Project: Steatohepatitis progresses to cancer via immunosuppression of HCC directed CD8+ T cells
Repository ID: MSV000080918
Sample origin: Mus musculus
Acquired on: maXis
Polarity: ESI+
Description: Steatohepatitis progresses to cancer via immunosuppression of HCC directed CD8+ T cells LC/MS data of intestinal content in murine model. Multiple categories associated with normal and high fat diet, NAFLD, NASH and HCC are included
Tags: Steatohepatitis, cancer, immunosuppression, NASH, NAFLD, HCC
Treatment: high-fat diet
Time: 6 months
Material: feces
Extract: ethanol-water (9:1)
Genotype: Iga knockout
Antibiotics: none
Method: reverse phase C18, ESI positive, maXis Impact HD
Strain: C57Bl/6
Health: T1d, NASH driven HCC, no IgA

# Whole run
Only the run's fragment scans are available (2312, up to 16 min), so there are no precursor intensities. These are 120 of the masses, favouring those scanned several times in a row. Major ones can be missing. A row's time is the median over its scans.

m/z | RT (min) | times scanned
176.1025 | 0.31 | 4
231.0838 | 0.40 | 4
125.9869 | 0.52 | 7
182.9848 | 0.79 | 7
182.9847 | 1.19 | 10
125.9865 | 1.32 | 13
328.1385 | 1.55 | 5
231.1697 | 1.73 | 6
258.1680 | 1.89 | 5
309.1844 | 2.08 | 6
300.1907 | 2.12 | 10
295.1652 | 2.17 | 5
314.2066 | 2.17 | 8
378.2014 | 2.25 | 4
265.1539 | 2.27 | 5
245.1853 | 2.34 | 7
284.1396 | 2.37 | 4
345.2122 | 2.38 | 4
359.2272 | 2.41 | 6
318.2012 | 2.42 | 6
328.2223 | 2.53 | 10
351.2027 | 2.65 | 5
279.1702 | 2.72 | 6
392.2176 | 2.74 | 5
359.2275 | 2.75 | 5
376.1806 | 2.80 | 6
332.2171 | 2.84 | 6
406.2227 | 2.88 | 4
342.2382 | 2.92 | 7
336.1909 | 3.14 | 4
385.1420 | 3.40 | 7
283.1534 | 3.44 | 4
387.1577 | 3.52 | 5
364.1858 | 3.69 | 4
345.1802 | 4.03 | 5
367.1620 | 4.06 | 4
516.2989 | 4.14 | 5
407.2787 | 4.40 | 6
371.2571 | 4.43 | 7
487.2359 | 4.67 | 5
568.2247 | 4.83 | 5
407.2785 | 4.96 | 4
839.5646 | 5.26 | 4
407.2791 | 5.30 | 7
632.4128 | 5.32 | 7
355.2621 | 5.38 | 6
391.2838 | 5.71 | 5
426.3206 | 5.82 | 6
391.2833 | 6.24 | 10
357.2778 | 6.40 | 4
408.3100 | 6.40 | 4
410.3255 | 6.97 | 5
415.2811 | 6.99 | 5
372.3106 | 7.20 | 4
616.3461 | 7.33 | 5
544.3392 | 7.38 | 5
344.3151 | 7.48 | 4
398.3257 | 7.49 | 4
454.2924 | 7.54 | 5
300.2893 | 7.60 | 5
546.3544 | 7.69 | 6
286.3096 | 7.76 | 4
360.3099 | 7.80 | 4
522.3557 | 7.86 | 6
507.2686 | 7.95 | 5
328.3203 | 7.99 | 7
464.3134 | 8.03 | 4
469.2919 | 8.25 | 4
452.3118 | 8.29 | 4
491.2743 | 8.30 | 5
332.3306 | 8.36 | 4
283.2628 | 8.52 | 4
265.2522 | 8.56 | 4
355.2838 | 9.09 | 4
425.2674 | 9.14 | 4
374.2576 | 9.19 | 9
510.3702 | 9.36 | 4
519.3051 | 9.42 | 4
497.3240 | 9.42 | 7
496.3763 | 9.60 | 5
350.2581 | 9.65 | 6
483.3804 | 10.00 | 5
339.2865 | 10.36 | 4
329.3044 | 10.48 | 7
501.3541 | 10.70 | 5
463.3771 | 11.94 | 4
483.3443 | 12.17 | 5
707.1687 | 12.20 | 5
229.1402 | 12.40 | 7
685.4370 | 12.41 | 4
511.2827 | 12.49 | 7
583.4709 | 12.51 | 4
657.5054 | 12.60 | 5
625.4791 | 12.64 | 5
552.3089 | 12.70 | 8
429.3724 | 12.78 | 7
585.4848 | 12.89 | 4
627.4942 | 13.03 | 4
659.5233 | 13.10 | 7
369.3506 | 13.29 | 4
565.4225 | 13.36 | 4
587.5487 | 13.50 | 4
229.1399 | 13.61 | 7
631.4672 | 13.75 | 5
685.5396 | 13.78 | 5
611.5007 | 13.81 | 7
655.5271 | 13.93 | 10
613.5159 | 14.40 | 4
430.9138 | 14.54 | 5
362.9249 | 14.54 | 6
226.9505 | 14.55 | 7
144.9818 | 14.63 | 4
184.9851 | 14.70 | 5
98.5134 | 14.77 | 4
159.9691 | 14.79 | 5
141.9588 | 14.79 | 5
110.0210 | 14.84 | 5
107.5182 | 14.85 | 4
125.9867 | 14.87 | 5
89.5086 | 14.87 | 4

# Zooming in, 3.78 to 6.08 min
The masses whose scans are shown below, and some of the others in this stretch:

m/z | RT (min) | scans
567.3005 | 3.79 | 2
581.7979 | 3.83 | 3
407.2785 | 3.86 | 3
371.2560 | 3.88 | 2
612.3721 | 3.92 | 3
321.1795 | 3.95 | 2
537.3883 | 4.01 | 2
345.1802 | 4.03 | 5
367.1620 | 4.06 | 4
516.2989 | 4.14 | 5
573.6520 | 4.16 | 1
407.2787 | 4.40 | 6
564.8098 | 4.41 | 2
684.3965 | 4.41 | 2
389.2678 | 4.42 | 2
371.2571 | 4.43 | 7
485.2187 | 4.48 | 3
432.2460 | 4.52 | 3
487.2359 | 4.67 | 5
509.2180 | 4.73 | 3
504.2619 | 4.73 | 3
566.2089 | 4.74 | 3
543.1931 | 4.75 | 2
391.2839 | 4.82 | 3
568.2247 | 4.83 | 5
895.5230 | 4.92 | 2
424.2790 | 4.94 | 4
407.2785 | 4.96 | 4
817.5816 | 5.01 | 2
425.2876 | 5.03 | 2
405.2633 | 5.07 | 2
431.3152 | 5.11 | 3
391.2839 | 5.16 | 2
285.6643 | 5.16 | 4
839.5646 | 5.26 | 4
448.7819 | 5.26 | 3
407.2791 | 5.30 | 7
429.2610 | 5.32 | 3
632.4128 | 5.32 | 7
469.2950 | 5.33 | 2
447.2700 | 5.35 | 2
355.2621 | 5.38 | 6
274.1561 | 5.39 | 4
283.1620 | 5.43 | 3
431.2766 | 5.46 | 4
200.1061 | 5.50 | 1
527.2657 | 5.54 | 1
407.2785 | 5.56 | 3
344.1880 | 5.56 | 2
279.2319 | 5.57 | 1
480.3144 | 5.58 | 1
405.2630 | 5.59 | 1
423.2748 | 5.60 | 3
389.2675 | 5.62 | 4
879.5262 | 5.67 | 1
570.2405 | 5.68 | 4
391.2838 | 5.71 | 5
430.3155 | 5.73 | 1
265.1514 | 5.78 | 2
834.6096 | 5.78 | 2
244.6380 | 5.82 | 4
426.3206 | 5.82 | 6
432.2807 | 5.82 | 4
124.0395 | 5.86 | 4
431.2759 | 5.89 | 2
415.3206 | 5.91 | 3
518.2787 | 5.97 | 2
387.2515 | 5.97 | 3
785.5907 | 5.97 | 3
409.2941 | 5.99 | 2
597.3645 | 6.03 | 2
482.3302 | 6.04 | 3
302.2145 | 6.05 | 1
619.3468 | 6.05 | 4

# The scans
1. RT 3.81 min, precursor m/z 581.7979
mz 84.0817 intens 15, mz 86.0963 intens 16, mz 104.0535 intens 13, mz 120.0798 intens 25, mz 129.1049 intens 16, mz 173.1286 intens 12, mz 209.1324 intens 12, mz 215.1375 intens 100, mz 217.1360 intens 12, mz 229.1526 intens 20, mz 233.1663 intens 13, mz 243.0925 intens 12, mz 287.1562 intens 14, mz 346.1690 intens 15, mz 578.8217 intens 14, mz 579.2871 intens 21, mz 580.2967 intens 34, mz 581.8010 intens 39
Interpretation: Fragments with one fitting formula: 173.1286 C8H17N2O2+, 86.0963 C5H12N+. Often a marker: 86.0963 (leucine or isoleucine immonium); isomers are possible.

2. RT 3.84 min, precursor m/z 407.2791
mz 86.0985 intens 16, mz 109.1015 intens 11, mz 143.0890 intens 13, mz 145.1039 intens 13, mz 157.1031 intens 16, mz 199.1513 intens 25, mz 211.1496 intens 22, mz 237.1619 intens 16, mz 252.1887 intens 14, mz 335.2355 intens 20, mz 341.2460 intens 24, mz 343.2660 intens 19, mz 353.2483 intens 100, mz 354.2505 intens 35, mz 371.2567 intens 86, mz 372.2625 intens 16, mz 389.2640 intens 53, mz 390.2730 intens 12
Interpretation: C24H39O5+; most likely C24H38O5 as [M+H]+. No structure assigned.

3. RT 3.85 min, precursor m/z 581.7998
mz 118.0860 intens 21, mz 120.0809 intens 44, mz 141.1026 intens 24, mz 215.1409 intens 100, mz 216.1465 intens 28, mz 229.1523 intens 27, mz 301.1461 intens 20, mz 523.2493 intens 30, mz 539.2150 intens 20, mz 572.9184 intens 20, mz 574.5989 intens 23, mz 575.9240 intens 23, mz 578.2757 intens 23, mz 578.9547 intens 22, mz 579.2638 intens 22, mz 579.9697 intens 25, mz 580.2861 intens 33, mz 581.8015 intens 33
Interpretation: Fragments with one fitting formula: 141.1026 C7H13N2O+, 120.0809 C8H10N+, 118.0860 C5H12NO2+. Often a marker: 120.0809 (phenylalanine immonium); isomers are possible.

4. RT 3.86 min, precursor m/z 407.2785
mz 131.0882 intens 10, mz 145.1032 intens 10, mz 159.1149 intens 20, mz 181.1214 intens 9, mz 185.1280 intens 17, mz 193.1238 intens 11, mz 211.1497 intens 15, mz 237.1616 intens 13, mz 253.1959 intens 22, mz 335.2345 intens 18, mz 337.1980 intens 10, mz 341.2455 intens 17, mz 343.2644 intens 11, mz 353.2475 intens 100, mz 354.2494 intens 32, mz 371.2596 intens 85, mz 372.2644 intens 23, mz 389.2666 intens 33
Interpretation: The ion is C24H39O5+. A better scan would help confirm this.

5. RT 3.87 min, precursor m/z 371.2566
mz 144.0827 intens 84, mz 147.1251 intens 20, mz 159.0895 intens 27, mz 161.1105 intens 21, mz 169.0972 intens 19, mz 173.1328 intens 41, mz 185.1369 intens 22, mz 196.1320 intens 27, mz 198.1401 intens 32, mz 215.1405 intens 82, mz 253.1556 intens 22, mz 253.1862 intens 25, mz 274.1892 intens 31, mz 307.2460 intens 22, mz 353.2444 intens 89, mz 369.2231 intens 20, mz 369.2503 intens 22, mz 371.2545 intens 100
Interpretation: Fragments with one fitting formula: 173.1328 C13H17+, 169.0972 C8H13N2O2+.

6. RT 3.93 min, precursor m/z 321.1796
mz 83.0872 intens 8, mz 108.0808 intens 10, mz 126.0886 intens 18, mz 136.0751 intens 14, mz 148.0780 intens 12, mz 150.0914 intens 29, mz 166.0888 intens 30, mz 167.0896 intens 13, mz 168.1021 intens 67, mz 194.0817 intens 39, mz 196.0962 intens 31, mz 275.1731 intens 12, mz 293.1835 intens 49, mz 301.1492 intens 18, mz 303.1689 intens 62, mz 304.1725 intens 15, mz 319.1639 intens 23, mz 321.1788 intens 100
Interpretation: C17H25N2O4+; most likely C17H24N2O4 as [M+H]+. No structure assigned.
Peak formulas, by exact mass: 108.0808: C7H10N+; 136.0751: C8H10NO+; 150.0914: C9H12NO+; 168.1021: C9H14NO2+; 194.0817: C10H12NO3+; 196.0962: C10H14NO3+; 303.1689: C17H23N2O3+ (H2O lost); 321.1788: C17H25N2O4+ (precursor)

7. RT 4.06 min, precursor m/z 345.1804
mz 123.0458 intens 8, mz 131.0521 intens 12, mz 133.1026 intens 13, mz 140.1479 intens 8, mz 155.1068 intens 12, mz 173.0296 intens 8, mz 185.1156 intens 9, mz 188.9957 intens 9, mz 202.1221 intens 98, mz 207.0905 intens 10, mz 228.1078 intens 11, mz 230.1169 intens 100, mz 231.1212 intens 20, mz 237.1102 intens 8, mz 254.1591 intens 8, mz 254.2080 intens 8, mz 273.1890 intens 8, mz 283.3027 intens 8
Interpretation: C19H25N2O4+; most likely C19H24N2O4 as [M+H]+. No structure assigned.
Peak formulas, by exact mass: 155.1068: C9H15O2+; 202.1221: C13H16NO+; 230.1169: C14H16NO2+

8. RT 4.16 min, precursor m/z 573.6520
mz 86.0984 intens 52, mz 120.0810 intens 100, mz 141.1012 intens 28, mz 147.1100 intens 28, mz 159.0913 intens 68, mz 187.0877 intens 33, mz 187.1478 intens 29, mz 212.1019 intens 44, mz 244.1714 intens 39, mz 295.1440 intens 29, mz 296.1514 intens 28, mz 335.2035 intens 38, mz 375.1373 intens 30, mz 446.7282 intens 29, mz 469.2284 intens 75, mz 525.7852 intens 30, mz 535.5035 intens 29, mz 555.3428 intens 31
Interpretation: Fragments with one fitting formula: 159.0913 C10H11N2+, 120.0810 C8H10N+. Often a marker: 159.0913 (tryptophan immonium), 120.0810 (phenylalanine immonium); isomers are possible.

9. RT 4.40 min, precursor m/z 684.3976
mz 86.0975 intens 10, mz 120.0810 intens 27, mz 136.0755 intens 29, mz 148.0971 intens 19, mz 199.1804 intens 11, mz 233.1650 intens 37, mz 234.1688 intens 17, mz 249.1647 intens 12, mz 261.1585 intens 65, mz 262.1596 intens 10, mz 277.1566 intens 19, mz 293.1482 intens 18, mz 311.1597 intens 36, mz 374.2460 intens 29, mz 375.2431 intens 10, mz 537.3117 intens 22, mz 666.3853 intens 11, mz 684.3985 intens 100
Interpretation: C36H54N5O8+; most likely C36H53N5O8 as [M+H]+. No structure assigned.
Peak formulas, by exact mass: 120.0810: C8H10N+; 136.0755: C8H10NO+; 148.0971: C6H14NO3+; 199.1804: C11H23N2O+; 233.1650: C14H21N2O+; 261.1585: C15H21N2O2+; 277.1566: C18H19N3+•; 311.1597: C15H23N2O5+; 375.2431: C25H31N2O+; 537.3117: C35H41N2O3+; 666.3853: C36H52N5O7+ (H2O lost); 684.3985: C36H54N5O8+ (precursor)

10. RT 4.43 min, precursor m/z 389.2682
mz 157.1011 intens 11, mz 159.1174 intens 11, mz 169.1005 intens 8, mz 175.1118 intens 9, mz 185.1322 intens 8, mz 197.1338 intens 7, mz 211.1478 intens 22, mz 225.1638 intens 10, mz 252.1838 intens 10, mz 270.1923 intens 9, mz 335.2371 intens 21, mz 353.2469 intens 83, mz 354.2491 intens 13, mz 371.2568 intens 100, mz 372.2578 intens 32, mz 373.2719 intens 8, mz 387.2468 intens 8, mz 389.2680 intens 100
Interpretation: The ion is C24H37O4+.
Peak formulas, by exact mass: 157.1011: C12H13+; 159.1174: C12H15+; 169.1005: C13H13+; 175.1118: C12H15O+; 185.1322: C14H17+; 211.1478: C16H19+; 225.1638: C17H21+; 335.2371: C24H31O+ (3 H2O lost); 353.2469: C24H33O2+ (2 H2O lost); 371.2568: C24H35O3+ (H2O lost); 389.2680: C24H37O4+ (precursor)
Candidates, with the chance of each: 3beta-Hydroxy-11-oxo-5beta-chol-8-en-24-oic Acid, CC(CCC(=O)O)C1CCC2C3=C(C(=O)CC21C)C1(C)CCC(O)CC1CC3 as [M+H]+, p=4%; 3,12-Diketocholanic acid, CC(CCC(=O)O)C1CCC2C3CCC4CC(=O)CCC4(C)C3CC(=O)C12C as [M+H]+, p=4%; 3beta,7alpha,12alpha-Trihydroxychol-5-en-24-oic Acid, CC(CCC(=O)O)C1CCC2C3C(O)C=C4CC(O)CCC4(C)C3CC(O)C12C as [M+H-H2O]+, p=3%; something else, p=89%

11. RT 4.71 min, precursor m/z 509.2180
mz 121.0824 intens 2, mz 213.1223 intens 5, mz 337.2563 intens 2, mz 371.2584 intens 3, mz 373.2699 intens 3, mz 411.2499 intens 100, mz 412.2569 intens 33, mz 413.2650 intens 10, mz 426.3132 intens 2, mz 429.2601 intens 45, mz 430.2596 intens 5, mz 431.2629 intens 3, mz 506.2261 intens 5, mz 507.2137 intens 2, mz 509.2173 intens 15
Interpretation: C24H38NaO8S+; most likely C24H38O8S as [M+Na]+. No structure assigned.
Peak formulas, by exact mass: 411.2499: C24H36NaO4+ (H2O4S lost); 412.2569: C24H37NaO4+•; 413.2650: C24H38NaO4+ (O4S lost); 429.2601: C24H38NaO5+ (SO3 lost); 509.2173: C24H38NaO8S+ (precursor)
Candidates for C24H38O8S [M+Na]+, with the chance of each: CC(CCC(=O)O)C1CCC2C3C(O)CC4CC(OS(=O)(=O)O)CCC4(C)C3CC(=O)C12C (in silico), p=13%; CC(CCC(=O)O)C1CCC2C3C(OS(=O)(=O)O)CC4CC(=O)CCC4(C)C3CC(O)C12C, p=13%; CC(CCC(=O)O)C1CCC2C3C(=O)CC4CC(O)CCC4(C)C3CC(OS(=O)(=O)O)C12C (in silico), p=3%; something else, p=71%

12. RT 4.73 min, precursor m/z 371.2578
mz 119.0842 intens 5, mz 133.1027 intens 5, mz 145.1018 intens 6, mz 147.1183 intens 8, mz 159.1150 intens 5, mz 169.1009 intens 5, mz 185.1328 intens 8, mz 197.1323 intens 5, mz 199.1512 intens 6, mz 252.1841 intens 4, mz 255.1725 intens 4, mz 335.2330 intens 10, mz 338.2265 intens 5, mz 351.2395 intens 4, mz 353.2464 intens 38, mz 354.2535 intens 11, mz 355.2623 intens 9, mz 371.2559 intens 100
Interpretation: The ion is C24H35O3+.
Peak formulas, by exact mass: 145.1018: C11H13+; 169.1009: C13H13+; 185.1328: C14H17+; 197.1323: C15H17+; 353.2464: C24H33O2+ (H2O lost); 354.2535: C24H34O2+•; 371.2559: C24H35O3+ (precursor)

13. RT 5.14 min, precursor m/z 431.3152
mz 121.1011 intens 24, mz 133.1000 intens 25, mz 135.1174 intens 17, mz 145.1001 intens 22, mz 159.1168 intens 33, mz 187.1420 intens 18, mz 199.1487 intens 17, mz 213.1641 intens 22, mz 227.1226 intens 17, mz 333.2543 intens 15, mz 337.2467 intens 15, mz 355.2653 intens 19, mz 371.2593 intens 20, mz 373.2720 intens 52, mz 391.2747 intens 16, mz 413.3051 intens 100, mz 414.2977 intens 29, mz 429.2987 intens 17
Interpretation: The ion is C27H43O4+.
Peak formulas, by exact mass: 121.1011: C9H13+; 135.1174: C10H15+; 145.1001: C11H13+; 159.1168: C12H15+; 199.1487: C15H19+; 213.1641: C16H21+; 371.2593: C24H35O3+ (C3H8O lost); 373.2720: C24H37O3+ (C3H6O lost); 413.3051: C27H41O3+ (H2O lost)

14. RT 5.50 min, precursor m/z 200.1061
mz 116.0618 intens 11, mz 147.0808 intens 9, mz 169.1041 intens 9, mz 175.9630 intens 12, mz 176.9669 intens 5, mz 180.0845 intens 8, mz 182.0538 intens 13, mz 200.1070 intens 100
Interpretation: Tentative composition C13H14NO+. A better scan would help confirm this.

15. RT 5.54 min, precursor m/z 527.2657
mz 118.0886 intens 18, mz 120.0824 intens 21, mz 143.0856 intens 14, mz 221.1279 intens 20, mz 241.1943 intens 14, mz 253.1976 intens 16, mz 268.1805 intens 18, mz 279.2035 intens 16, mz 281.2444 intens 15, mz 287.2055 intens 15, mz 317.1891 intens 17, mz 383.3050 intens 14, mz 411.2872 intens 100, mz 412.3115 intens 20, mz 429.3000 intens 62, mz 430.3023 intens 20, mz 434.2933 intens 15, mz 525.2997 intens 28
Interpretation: Fragments with one fitting formula: 143.0856 C11H11+.

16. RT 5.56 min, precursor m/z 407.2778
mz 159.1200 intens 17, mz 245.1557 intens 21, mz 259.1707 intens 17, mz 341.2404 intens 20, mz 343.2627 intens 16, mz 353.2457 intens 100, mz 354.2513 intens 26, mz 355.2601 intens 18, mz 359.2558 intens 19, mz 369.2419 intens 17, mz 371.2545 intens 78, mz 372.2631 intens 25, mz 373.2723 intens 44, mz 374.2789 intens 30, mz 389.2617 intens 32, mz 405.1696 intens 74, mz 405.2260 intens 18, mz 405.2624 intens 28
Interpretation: C24H39O5+; most likely C24H38O5 as [M+H]+. No structure assigned.

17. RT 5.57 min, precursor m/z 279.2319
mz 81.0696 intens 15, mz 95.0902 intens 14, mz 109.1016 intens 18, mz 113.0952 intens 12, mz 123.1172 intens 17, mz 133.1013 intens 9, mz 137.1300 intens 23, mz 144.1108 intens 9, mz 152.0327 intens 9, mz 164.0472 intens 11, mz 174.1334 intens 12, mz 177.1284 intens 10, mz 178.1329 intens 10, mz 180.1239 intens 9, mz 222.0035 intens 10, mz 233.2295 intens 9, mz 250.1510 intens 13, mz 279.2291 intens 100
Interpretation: Fragments with one fitting formula: 133.1013 C10H13+, 123.1172 C9H15+, 109.1016 C8H13+, 81.0696 C6H9+.

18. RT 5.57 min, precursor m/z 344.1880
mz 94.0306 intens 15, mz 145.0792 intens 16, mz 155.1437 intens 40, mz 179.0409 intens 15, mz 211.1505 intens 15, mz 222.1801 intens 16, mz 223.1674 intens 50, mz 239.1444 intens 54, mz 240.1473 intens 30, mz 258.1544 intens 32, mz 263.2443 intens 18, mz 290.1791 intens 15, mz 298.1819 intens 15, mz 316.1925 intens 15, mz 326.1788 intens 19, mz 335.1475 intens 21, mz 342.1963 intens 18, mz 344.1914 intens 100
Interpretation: Mass differences fit H2O to 326.1788, CO to 316.1925, CH2O2 to 298.1819.

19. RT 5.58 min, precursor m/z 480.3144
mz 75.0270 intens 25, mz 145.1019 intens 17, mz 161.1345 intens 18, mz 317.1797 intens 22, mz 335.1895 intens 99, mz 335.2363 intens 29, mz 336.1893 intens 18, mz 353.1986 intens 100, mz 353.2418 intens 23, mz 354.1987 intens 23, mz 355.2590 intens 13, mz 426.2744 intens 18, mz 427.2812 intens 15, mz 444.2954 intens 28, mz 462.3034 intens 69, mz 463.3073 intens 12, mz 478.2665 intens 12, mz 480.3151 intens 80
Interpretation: Tentative composition C27H46NO4S+. A better scan would help confirm this.

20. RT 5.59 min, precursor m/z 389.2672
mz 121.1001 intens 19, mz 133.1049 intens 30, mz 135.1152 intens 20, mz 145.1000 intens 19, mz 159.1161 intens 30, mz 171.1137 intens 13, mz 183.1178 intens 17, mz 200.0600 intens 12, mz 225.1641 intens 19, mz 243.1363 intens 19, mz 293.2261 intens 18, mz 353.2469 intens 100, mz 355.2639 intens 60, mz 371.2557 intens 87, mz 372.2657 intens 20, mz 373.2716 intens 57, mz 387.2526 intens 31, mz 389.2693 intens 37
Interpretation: Appears at about the same time as scan 16, and together they fit one molecule, C24H38O5, as [M+H]+ there and [M+H-H2O]+ here. That would make the ion C24H37O4+.

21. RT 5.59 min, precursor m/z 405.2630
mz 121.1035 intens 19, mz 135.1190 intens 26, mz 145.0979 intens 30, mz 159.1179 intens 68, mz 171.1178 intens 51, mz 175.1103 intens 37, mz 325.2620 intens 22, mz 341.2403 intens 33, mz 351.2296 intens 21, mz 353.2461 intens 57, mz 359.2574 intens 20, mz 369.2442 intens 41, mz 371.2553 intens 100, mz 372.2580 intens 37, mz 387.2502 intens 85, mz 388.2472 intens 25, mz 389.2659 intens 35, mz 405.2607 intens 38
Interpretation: The ion is C24H37O5+.

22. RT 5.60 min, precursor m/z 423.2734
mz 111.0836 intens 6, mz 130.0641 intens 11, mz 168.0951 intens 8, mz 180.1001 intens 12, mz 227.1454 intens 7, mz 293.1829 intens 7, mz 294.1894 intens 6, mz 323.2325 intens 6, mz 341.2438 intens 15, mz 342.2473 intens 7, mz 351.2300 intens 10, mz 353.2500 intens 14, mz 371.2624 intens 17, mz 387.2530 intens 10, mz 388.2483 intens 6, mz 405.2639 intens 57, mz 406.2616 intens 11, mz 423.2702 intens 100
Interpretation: Mass differences fit H2O to 405.2639, 2 H2O to 387.2530.

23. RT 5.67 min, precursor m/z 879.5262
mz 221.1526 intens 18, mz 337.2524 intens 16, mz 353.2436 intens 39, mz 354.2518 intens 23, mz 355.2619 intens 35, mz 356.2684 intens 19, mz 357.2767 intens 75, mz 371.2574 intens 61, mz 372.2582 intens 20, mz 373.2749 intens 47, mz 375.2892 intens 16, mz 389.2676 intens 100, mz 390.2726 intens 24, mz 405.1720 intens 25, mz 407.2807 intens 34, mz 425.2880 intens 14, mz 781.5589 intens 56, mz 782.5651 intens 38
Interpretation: Tentative composition C48H79O12S+.
Peak formulas, by exact mass: 221.1526: C14H21O2+; 337.2524: C24H33O+; 355.2619: C24H35O2+; 371.2574: C24H35O3+; 375.2892: C24H39O3+; 389.2676: C24H37O4+; 405.1720: C22H29O5S+; 781.5589: C48H77O8+ (H2O4S lost); 782.5651: C48H78O8+•

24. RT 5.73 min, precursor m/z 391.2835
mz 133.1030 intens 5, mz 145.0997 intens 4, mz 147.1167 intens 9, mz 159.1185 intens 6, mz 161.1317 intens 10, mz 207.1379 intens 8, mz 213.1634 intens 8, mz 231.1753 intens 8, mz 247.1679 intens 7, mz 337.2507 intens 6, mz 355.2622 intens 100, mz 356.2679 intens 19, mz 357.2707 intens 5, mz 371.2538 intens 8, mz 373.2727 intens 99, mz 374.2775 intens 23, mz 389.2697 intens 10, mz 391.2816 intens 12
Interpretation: The ion is C24H39O4+. Class: Steroids and steroid derivatives.
Peak formulas, by exact mass: 147.1167: C11H15+; 161.1317: C12H17+; 207.1379: C13H19O2+; 213.1634: C16H21+; 247.1679: C16H23O2+; 337.2507: C24H33O+ (3 H2O lost); 355.2622: C24H35O2+ (2 H2O lost); 373.2727: C24H37O3+ (H2O lost); 391.2816: C24H39O4+ (precursor)
Candidates, with the chance of each: 3beta-Hydroxy-11-oxo-5beta-cholan-24-oic Acid, CC(CCC(=O)O)C1CCC2C3CCC4CC(O)CCC4(C)C3C(=O)CC12C as [M+H]+, p=6%; cholic acid, CC(CCC(=O)O)C1CCC2C3C(O)CC4CC(O)CCC4(C)C3CC(O)C12C as [M+H-H2O]+, p=4%; 3a,7k-chenodeoxy-cholic-acid, CC(CCC(=O)O)C1CCC2C3C(=O)CC4CC(O)CCC4(C)C3CCC12C as [M+H]+, p=4%; something else, p=86%

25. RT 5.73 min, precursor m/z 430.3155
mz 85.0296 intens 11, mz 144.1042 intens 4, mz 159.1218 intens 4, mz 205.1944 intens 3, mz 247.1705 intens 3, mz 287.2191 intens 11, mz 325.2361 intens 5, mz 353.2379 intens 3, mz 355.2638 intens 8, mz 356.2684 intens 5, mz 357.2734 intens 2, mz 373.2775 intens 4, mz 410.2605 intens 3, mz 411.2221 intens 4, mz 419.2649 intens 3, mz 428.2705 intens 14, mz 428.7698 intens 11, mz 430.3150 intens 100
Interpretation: The ion is C23H44NO6+. A better scan would help confirm this.

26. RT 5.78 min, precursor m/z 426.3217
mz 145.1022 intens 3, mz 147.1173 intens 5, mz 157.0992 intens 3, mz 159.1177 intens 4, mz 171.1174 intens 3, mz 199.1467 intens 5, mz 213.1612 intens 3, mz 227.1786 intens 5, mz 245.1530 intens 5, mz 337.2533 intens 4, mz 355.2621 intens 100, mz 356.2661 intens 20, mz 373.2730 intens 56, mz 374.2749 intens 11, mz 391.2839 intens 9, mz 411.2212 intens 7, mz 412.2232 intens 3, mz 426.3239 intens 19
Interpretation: Formula C24H40O5, ion [M+NH4]+. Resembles cholic acid (CC(CCC(=O)O)C1CCC2C3C(O)CC4CC(O)CCC4(C)C3CC(O)C12C) but not peak for peak; possibly an isomer.
Peak formulas, by exact mass: 147.1173: C11H15+; 171.1174: C13H15+; 227.1786: C17H23+; 337.2533: C24H33O+; 355.2621: C24H35O2+; 373.2730: C24H37O3+ (2 H2O + NH3 lost); 391.2839: C24H39O4+ (H2O + NH3 lost); 426.3239: C24H44NO5+ (precursor)

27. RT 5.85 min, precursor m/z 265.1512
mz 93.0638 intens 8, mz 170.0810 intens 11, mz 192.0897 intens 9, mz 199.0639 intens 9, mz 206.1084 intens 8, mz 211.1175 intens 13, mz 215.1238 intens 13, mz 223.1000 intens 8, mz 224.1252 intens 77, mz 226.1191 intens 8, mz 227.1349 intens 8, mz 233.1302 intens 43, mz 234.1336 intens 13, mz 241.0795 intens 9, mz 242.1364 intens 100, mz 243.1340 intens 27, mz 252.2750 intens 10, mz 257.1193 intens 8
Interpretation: Fragments with one fitting formula: 170.0810 C8H12NO3+.

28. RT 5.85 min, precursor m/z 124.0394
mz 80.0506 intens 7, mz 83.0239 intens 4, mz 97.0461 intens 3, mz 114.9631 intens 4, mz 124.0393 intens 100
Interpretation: Tentative composition C6H6NO2+.

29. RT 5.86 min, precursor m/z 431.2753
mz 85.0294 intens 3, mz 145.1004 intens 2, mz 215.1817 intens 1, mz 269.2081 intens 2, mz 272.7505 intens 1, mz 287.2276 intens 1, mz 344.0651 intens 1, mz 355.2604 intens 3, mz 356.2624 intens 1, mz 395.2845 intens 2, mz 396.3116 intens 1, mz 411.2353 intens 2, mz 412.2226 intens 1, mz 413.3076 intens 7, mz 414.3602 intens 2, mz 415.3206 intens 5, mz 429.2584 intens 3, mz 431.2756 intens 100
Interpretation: Comes out with scan 26, and the two masses fit one molecule, C24H40O5, as [M+NH4]+ there and [M+Na]+ here. Going by this scan only: Fragments with one fitting formula: 145.1004 C11H13+.

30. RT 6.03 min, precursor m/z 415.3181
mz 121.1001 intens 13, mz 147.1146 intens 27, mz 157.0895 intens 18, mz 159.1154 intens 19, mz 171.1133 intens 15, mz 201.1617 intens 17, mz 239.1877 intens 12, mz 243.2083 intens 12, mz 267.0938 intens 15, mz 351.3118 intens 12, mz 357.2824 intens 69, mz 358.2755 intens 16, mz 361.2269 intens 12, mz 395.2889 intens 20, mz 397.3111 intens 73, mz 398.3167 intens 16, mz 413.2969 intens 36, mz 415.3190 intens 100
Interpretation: The ion is C27H43O3+. A better scan would help confirm this.

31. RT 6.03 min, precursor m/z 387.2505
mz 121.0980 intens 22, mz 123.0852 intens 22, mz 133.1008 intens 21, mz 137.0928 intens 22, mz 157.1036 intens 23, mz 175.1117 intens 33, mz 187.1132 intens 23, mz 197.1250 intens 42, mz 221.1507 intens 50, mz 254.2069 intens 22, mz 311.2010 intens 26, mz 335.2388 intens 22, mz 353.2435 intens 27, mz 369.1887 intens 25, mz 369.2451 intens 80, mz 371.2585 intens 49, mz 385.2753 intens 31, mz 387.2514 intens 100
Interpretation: Tentative composition C22H36NaO4+.

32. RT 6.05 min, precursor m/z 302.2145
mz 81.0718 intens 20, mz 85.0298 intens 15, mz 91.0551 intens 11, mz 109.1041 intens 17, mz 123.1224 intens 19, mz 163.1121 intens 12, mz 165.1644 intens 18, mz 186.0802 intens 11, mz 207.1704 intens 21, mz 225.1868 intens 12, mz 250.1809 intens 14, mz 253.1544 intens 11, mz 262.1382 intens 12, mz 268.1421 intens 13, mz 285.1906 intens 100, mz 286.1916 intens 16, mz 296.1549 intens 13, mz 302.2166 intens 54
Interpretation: No annotation.

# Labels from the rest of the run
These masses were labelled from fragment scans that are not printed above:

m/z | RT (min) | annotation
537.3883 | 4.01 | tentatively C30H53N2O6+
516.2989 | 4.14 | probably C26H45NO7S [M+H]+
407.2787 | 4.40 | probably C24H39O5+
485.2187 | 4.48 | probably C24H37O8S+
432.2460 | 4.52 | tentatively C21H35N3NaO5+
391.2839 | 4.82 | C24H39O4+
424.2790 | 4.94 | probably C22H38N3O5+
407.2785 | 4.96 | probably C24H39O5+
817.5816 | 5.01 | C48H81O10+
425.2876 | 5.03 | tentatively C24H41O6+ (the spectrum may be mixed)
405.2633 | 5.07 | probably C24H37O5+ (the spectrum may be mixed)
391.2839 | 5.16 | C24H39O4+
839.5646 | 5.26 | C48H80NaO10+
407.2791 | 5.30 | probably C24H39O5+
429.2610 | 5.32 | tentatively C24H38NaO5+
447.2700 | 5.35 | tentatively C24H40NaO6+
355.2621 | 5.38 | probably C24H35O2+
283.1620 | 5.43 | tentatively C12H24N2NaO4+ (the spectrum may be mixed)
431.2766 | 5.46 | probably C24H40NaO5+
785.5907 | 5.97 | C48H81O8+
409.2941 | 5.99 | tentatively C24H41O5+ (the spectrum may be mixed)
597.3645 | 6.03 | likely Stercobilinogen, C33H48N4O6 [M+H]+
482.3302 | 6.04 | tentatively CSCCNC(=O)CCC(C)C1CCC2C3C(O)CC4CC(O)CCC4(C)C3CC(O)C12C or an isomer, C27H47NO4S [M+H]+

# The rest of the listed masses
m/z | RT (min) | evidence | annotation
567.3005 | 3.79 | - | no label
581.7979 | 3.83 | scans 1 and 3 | no label
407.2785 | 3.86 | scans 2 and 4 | probably C24H38O5 [M+H]+
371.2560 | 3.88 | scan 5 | no label
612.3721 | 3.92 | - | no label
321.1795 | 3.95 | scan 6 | probably C17H24N2O4 [M+H]+
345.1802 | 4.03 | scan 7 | probably C19H24N2O4 [M+H]+
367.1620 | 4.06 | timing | probably [M+Na]+ of the molecule that gives 345.1802 (C19H24N2O4)
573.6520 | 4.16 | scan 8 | no label
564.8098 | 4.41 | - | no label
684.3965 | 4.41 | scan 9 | probably C36H53N5O8 [M+H]+
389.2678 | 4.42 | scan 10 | C24H37O4+
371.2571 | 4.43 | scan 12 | C24H35O3+
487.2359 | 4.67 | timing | probably [M+H]+ of the molecule that gives 509.2180 (C24H38O8S)
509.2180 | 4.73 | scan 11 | probably C24H38O8S [M+Na]+
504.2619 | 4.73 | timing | probably [M+NH4]+ of the molecule that gives 509.2180 (C24H38O8S)
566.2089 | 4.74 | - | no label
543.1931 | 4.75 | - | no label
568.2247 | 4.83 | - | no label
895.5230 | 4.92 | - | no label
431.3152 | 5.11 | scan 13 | C27H43O4+
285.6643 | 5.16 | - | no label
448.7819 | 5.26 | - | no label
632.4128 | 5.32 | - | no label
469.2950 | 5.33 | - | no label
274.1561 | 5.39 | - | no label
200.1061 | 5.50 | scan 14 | tentatively C13H14NO+
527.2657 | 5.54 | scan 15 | no label
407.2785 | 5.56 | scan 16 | probably C24H38O5 [M+H]+
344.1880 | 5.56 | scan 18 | no label
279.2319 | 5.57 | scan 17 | no label
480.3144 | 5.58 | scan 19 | tentatively C27H46NO4S+
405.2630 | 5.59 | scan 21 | probably C24H37O5+
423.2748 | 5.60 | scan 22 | no label
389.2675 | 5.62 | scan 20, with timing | probably [M+H-H2O]+ of the molecule that gives 407.2785 (C24H38O5)
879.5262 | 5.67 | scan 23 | tentatively C48H79O12S+
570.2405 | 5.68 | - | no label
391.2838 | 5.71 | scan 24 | C24H39O4+
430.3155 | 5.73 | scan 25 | probably C23H44NO6+
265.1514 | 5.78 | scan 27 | no label
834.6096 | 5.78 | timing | probably [2M+NH4]+ of the molecule that gives 426.3206 (tentatively cholic acid or an isomer)
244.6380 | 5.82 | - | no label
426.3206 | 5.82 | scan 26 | tentatively cholic acid or an isomer, C24H40O5 [M+NH4]+
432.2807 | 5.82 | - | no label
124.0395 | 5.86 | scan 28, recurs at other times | tentatively C6H6NO2+ (perhaps background, or a peak's tail)
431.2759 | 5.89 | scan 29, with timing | probably [M+Na]+ of the molecule that gives 426.3206 (tentatively cholic acid or an isomer)
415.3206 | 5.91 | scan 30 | probably C27H43O3+
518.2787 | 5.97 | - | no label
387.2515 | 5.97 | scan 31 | tentatively C22H36NaO4+
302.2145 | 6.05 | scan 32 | no label
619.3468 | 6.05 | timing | probably [M+Na]+ of the molecule that gives 597.3645 (likely Stercobilinogen)

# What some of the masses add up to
- At 4.03 min, 2 masses probably come from one molecule, C19H24N2O4: 345.1802 [M+H]+ and 367.1620 [M+Na]+.
- At 4.73 min, 3 masses probably come from one molecule, C24H38O8S: 509.2180 [M+Na]+, 487.2359 [M+H]+ and 504.2619 [M+NH4]+.
- At 5.56 min, 2 masses probably come from one molecule, C24H38O5: 407.2785 [M+H]+ and 389.2675 [M+H-H2O]+.
- At 5.82 min, 3 masses probably come from one molecule, tentatively cholic acid or an isomer (C24H40O5): 426.3206 [M+NH4]+, 431.2759 [M+Na]+ and 834.6096 [2M+NH4]+.
- At 6.03 min, 2 masses probably come from one molecule, likely Stercobilinogen (C33H48N4O6): 597.3645 [M+H]+ and 619.3468 [M+Na]+.